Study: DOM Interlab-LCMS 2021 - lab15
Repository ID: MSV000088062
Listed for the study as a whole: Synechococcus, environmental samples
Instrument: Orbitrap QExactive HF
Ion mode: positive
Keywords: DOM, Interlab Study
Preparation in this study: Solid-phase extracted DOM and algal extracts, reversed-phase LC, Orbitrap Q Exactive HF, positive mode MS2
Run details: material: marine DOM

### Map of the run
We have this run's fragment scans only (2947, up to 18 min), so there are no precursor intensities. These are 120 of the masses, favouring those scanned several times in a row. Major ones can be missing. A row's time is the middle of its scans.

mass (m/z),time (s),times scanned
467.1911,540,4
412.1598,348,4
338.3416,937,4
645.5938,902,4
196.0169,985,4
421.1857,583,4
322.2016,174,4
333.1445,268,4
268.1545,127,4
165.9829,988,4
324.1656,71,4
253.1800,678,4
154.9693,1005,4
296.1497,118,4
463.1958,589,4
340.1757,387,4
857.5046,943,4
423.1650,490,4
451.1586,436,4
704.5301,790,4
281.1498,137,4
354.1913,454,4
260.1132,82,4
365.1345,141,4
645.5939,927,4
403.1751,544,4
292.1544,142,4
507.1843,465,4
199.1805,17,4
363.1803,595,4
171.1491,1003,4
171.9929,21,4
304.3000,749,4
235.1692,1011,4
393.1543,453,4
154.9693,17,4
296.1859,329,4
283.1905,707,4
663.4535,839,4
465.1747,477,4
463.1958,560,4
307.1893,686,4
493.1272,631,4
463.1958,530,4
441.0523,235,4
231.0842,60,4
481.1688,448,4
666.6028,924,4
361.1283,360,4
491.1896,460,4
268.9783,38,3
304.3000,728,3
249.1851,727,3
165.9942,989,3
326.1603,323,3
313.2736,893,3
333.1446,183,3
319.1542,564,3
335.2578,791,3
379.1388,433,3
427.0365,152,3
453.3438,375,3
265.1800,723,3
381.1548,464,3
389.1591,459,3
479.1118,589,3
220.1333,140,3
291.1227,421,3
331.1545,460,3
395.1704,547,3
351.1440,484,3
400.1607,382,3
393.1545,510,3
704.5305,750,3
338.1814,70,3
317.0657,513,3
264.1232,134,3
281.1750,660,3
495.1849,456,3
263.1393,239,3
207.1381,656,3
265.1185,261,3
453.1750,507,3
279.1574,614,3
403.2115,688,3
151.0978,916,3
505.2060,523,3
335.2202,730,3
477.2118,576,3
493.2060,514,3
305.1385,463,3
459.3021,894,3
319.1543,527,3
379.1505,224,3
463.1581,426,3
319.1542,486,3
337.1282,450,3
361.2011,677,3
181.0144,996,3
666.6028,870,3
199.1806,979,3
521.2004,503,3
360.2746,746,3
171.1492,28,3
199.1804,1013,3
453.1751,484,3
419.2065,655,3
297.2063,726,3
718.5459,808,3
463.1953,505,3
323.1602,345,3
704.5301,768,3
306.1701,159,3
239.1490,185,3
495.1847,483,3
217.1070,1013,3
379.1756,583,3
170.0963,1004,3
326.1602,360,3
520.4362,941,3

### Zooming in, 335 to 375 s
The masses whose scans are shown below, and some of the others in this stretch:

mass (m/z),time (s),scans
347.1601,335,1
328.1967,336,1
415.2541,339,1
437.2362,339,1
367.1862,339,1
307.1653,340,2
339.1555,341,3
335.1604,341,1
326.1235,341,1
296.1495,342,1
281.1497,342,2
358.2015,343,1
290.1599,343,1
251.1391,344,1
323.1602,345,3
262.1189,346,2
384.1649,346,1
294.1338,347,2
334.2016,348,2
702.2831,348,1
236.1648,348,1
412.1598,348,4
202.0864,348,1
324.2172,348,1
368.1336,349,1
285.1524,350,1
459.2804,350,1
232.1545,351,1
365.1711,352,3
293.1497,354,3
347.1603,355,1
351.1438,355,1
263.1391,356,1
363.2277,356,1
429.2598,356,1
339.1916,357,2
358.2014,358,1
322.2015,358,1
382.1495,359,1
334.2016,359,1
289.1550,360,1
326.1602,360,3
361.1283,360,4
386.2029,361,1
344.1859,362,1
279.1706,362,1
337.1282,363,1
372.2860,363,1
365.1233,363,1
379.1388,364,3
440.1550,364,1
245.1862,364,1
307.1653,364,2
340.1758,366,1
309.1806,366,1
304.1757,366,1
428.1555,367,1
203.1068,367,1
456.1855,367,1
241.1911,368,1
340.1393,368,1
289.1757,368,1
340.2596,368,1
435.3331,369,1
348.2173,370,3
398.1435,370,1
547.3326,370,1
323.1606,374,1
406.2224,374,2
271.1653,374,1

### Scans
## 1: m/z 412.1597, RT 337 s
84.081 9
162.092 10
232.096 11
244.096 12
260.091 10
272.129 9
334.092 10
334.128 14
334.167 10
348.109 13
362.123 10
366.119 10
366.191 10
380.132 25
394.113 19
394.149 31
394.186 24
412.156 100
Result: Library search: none. Formula: undetermined. Losses from the precursor: C2H6O to 366.119, C6H12O6 to 232.096. By mass alone: 84.081 C5H10N+. Commonly read as 84.081 (lysine or pipecolate immonium), though other structures fit.

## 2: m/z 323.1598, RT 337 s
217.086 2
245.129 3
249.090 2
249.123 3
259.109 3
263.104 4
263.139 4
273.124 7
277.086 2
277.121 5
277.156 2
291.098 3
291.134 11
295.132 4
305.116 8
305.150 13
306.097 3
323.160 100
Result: Tentative composition C16H23N2O5+.

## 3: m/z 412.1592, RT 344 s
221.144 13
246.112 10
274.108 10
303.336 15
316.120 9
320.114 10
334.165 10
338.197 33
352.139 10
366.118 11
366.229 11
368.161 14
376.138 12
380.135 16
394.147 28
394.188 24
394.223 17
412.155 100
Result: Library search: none. Formula: undetermined. Losses from the precursor: CH4O to 380.135, 2 H2O to 376.138, C2H6O to 366.118, C2H4O2 to 352.139.

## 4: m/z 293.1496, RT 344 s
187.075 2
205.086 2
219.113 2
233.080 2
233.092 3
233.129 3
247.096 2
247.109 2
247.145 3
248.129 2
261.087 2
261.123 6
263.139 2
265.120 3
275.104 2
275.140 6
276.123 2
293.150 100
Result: Tentative composition C15H21N2O4+.
Possible structures for C15H20N2O4 [M+H]+ (probability):
Epiderstatin, CC1CC(C)C(O)=NC1=CC(=O)CC1CC(=O)N=C(O)C1 19%
Bripiodionen, CC(C)C1OC(=C2C(=O)C(CC(N)=O)N=C2O)C=CC1C 16%
CC12C(=O)N3CCCN4C(=O)C1(C)C1(C)C4(O)OC3C21C 4%
other 61%
Peak assignments:
187.075 C12H11O2+ loss of C3H10N2O2
205.086 C12H13O3+ loss of C3H8N2O
219.113 C12H15N2O2+ loss of C3H6O2
233.092 C12H13N2O3+ loss of C3H8O
233.129 C13H17N2O2+ loss of C2H4O2
247.109 C13H15N2O3+ loss of C2H6O
247.145 C14H19N2O2+ loss of CH2O2
248.129 C14H18NO3+ loss of CH3NO
263.139 C14H19N2O3+ loss of CH2O
265.120 C13H17N2O4+ loss of C2H4
275.140 C15H19N2O3+ loss of H2O
276.123 C15H18NO4+ loss of NH3
293.150 C15H21N2O4+ (precursor)

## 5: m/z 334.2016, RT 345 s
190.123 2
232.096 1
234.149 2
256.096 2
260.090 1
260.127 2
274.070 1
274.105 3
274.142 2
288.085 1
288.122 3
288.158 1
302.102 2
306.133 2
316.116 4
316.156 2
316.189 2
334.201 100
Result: Tentative composition C19H28NO4+. This scan alone may not settle the call.

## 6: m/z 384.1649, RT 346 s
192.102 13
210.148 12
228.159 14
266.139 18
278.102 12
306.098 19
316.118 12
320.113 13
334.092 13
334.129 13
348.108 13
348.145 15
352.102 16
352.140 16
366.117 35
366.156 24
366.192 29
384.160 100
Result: Tentative composition C18H26NO8+. This scan alone may not settle the call.
Peak assignments:
192.102 C11H14NO2+ loss of C7H12O6
266.139 C14H20NO4+ loss of C4H6O4
278.102 C14H16NO5+ loss of C4H10O3
306.098 C15H16NO6+
316.118 C17H18NO5+
320.113 C16H18NO6+
334.129 C17H20NO6+
348.145 C18H22NO6+ loss of 2 H2O
352.140 C17H22NO7+ loss of CH4O
366.156 C18H24NO7+ loss of H2O

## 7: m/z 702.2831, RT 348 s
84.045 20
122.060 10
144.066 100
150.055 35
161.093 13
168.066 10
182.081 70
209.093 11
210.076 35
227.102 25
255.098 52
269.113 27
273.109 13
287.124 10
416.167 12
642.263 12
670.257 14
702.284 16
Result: Tentative composition C29H44N5O15+.
Peak assignments:
84.045 C4H6NO+
122.060 C7H8NO+
144.066 C6H10NO3+
150.055 C8H8NO2+
161.093 C6H13N2O3+
168.066 C8H10NO3+
182.081 C9H12NO3+
209.093 C10H13N2O3+
210.076 C10H12NO4+
227.102 C8H13N5O3+•
255.098 C11H15N2O5+
273.109 C11H17N2O6+
416.167 C17H26N3O9+
642.263 C27H40N5O13+ loss of C2H4O2
670.257 C28H40N5O14+ loss of CH4O
702.284 C29H44N5O15+ (precursor)

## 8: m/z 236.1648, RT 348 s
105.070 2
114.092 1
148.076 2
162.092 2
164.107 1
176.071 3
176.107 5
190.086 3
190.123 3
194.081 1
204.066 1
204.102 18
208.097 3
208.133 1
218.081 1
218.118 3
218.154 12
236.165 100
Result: Ion formula C14H22NO2+; adduct and structure open.

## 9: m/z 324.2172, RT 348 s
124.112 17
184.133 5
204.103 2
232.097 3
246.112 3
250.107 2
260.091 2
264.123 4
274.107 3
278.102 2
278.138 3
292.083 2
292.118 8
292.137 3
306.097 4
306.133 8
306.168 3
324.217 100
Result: Ion C18H30NO4+, likely [M+H]+ of C18H29NO4; structure open.

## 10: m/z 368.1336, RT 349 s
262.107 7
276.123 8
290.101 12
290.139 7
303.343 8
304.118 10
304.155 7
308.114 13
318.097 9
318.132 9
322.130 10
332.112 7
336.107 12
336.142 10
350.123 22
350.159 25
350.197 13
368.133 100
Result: Tentative composition C17H22NO8+. This spectrum alone may not be enough to confirm it.

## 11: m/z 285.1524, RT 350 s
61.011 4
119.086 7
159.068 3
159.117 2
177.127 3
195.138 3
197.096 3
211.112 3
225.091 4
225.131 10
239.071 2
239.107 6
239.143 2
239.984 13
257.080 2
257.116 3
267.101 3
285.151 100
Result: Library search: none. Formula: undetermined. By mass alone: 119.086 C9H11+.

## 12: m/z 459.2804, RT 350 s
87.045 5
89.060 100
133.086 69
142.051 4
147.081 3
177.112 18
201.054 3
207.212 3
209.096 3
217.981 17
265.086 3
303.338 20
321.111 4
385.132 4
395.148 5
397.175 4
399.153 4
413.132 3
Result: [M+H]+ of C20H42O11, probably decaethylene glycol, OCCOCCOCCOCCOCCOCCOCCOCCOCCOCCO. Class: Organooxygen compounds.
Possible structures for C20H42O11 [M+H]+ (probability):
decaethylene glycol, OCCOCCOCCOCCOCCOCCOCCOCCOCCOCCO 87%
other 13%
Peak assignments:
87.045 C4H7O2+
89.060 C4H9O2+ (piece *CCOCCO)
133.086 C6H13O3+ (piece *CCOCCOCCO)
177.112 C8H17O4+ (piece *CCOCCOCCOCCO)

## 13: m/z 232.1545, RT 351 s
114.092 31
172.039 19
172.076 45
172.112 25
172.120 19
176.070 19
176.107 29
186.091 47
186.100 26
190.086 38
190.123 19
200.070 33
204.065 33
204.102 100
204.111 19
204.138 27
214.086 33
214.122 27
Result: Tentative composition C11H22NO4+.

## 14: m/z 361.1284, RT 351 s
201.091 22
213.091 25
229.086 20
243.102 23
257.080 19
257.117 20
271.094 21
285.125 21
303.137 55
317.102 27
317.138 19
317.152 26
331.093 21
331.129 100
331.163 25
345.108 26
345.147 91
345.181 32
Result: Ion formula C19H21O7+; adduct and structure open. Some main peaks are unassigned, so the spectrum may be mixed.

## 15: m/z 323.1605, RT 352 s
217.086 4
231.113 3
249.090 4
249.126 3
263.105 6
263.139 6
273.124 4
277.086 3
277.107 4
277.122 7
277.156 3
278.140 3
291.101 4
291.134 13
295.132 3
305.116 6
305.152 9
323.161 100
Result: Ion C16H23N2O5+, likely [M+H]+ of C16H22N2O5; structure open.
Possible structures for C16H22N2O5 [M+H]+ (probability):
CCOC(=O)c1ccc(N2CCOCC2)c(NC(=O)COC)c1 (in silico) 11%
CCOC(=O)C1CCN(c2ccc(C(C)=O)c(O)c2N)CC1O (in silico) 4%
CCN1C(=O)COCC1C(O)c1ccc(NC(=O)COC)cc1 4%
other 81%
Peak assignments:
217.086 C13H13O3+ loss of C3H10N2O2
231.113 C13H15N2O2+ loss of C3H8O3
263.105 C13H15N2O4+ loss of C3H8O
263.139 C14H19N2O3+ loss of C2H4O2
273.124 C15H17N2O3+
277.156 C15H21N2O3+ loss of CH2O2
278.140 C15H20NO4+ loss of CH3NO
291.134 C15H19N2O4+ loss of CH4O
323.161 C16H23N2O5+ (precursor)

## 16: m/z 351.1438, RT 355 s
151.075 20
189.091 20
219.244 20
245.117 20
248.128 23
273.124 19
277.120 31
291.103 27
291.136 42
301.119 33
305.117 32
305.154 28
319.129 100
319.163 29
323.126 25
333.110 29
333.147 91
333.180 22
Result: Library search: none. Formula: undetermined. Losses from the precursor: C6H10O5 to 189.091.

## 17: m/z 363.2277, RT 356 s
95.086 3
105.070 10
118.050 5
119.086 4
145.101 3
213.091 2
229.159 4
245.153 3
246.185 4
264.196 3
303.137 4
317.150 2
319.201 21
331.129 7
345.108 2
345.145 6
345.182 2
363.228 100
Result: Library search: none. Formula: undetermined. By mass alone: 145.101 C11H13+, 119.086 C9H11+, 118.050 C4H8NO3+, 105.070 C8H9+, 95.086 C7H11+.

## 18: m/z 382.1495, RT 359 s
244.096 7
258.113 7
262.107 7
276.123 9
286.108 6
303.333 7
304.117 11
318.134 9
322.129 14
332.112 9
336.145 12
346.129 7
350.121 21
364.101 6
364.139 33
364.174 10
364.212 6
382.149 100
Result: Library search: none. Formula: undetermined. Losses from the precursor: H2O to 364.139, CH2O2 to 336.145, C2H4O2 to 322.129, CH2O2 + H2O to 318.134.

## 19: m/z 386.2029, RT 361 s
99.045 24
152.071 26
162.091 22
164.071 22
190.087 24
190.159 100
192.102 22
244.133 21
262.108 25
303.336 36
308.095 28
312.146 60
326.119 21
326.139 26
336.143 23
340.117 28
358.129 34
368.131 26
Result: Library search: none. Formula: undetermined. By mass alone: 152.071 C8H10NO2+, 99.045 C5H7O2+.

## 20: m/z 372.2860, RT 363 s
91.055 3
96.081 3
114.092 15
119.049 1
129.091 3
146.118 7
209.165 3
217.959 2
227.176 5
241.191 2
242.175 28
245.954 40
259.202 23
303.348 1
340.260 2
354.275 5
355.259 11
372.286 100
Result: Ion C19H38N3O4+, likely [M+H]+ of C19H37N3O4; structure open. Class: Fatty Acyls.
Possible structures for C19H37N3O4 [M+H]+ (probability):
COC(=O)CCCCCNC(=O)CCCCCNC(=O)CCCCCN (in silico) 17%
other 83%
Peak assignments:
91.055 C7H7+
96.081 C6H10N+
114.092 C6H12NO+
129.091 C7H13O2+
146.118 C7H16NO2+
209.165 C12H21N2O+ loss of C7H17NO3
227.176 C12H23N2O2+ loss of C7H15NO2
241.191 C13H25N2O2+ loss of C6H13NO2
242.175 C13H24NO3+ loss of C6H14N2O
259.202 C13H27N2O3+ loss of C6H11NO
340.260 C18H34N3O3+ loss of CH4O
355.259 C19H35N2O4+ loss of NH3
372.286 C19H38N3O4+ (precursor)

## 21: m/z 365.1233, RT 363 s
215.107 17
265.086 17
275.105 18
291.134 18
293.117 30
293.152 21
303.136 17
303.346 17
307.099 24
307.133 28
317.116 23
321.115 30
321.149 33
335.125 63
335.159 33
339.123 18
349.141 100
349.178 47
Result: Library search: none. Formula: undetermined.

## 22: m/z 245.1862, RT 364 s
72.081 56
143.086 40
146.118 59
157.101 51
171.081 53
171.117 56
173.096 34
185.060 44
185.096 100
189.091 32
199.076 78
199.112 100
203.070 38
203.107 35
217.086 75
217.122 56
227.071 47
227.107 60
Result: Tentative composition C12H25N2O3+. This spectrum alone may not be enough to confirm it.

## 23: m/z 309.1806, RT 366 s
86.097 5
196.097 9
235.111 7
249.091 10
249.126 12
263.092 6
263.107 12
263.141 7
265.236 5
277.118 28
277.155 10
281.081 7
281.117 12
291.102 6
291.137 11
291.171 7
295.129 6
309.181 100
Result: Tentative composition C16H25N2O4+. This spectrum alone may not be enough to confirm it.

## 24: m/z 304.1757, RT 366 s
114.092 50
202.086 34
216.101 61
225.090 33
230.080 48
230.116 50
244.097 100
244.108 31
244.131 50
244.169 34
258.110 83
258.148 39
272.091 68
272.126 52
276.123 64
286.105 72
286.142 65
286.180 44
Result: Reads as calcium adduct ion (CaC9H29N4O3Na+).

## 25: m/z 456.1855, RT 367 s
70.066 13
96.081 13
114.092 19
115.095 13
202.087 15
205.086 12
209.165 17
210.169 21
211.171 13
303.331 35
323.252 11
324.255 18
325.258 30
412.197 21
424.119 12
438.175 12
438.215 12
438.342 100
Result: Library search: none. Formula: undetermined. Losses from the precursor: H2O to 438.175, CO2 to 412.197. By mass alone: 114.092 C6H12NO+, 96.081 C6H10N+, 70.066 C4H8N+.

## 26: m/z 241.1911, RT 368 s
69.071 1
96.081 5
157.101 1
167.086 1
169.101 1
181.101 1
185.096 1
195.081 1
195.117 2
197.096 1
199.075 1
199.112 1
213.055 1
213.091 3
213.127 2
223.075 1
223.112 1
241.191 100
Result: Tentative composition C13H25N2O2+. This scan alone may not settle the call.

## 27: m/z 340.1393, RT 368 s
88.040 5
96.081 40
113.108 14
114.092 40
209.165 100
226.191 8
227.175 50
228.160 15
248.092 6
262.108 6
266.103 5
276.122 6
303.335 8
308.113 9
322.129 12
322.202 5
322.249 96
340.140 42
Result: Ion formula C16H22NO7+; adduct and structure open. This scan alone may not settle the call.

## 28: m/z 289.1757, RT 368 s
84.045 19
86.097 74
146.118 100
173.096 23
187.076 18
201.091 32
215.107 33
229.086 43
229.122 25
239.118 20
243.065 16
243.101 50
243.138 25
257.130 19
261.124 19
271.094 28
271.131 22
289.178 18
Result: Ion formula C13H25N2O5+; adduct and structure open. This scan alone may not settle the call.

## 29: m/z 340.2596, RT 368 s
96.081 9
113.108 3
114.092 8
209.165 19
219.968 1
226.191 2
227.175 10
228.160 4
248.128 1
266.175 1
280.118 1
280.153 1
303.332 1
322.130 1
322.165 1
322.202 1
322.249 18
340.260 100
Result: Tentatively O=C1CCCCCNC(=O)CCCCCNC(=O)CCCCCN1 or a related isomer (C18H33N3O3, [M+H]+). Class: Lactams.
Possible structures (probability):
O=C1CCCCCNC(=O)CCCCCNC(=O)CCCCCN1 as [M+H]+ 39%
6-[6-(6-aminohexanoylamino)hexanoylamino]hexanoic acid, NCCCCCC(=O)NCCCCCC(=O)NCCCCCC(=O)O as [M+H-H2O]+ 3%
other 58%
Peak assignments:
96.081 C6H10N+
113.108 C6H13N2+
114.092 C6H12NO+
209.165 C12H21N2O+ loss of C6H13NO2
226.191 C12H24N3O+ loss of C6H10O2
227.175 C12H23N2O2+ loss of C6H11NO
228.160 C12H22NO3+ loss of C6H12N2
266.175 C15H24NO3+ loss of C3H10N2
322.249 C18H32N3O2+ loss of H2O
340.260 C18H34N3O3+ (precursor)

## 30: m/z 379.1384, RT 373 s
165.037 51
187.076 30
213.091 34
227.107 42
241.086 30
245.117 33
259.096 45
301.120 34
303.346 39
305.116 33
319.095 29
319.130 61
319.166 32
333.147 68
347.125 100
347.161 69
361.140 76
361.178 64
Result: Ion formula C19H23O8+; adduct and structure open. This scan alone may not settle the call.

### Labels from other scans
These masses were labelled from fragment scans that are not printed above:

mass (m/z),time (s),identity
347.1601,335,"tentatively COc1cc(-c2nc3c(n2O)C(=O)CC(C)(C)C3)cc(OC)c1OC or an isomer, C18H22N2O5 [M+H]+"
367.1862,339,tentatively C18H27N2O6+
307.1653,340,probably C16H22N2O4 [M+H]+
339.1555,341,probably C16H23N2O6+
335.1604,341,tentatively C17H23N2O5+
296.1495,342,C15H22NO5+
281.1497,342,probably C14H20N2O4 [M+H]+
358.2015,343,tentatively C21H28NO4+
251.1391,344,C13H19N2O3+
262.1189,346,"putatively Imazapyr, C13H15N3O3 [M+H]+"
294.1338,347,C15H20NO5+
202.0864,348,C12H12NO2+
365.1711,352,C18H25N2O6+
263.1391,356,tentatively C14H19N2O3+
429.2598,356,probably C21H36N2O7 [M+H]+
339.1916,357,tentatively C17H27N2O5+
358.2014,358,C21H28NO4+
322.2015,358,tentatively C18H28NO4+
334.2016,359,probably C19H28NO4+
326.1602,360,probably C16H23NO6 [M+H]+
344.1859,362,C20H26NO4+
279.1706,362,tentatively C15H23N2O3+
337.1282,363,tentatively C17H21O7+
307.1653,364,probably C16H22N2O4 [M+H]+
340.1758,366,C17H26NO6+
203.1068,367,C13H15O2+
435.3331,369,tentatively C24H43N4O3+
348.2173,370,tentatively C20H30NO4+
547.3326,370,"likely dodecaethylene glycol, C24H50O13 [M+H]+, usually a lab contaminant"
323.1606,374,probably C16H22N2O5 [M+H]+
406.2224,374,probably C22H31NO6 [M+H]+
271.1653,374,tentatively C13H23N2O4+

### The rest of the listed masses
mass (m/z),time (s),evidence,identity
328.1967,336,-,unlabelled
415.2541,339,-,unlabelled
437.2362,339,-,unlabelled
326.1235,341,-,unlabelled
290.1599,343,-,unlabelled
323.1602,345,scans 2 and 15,probably C16H22N2O5 [M+H]+
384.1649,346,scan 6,tentatively C18H26NO8+
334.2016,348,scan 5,tentatively C19H28NO4+
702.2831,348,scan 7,tentatively C29H44N5O15+
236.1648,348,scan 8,probably C14H22NO2+
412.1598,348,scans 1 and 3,unlabelled
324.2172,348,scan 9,probably C18H29NO4 [M+H]+
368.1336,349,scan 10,tentatively C17H22NO8+
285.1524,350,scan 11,unlabelled
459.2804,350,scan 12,"likely decaethylene glycol, C20H42O11 [M+H]+, usually a lab contaminant"
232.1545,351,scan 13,tentatively C11H22NO4+
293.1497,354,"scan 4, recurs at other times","tentatively C15H21N2O4+ (perhaps background, or a peak's tail)"
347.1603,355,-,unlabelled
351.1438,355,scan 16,unlabelled
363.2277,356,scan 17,unlabelled
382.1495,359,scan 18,unlabelled
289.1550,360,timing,probably [M+H-H2O]+ of the molecule that gives 307.1653 (C16H22N2O4)
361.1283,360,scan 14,probably C19H21O7+ (the spectrum may be mixed)
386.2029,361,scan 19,unlabelled
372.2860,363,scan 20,probably C19H37N3O4 [M+H]+
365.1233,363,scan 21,unlabelled
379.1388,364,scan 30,probably C19H23O8+
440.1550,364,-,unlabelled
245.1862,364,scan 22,tentatively C12H25N2O3+
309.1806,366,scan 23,tentatively C16H25N2O4+
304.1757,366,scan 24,probably a calcium adduct ion
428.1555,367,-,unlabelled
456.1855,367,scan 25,unlabelled
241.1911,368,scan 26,tentatively C13H25N2O2+
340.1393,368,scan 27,probably C16H22NO7+
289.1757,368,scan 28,probably C13H25N2O5+
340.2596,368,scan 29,"tentatively O=C1CCCCCNC(=O)CCCCCNC(=O)CCCCCN1 or an isomer, C18H33N3O3 [M+H]+, usually a lab contaminant"
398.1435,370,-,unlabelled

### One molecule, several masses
- At 364 s, 2 masses probably come from one molecule, C16H22N2O4: 307.1653 [M+H]+ and 289.1550 [M+H-H2O]+.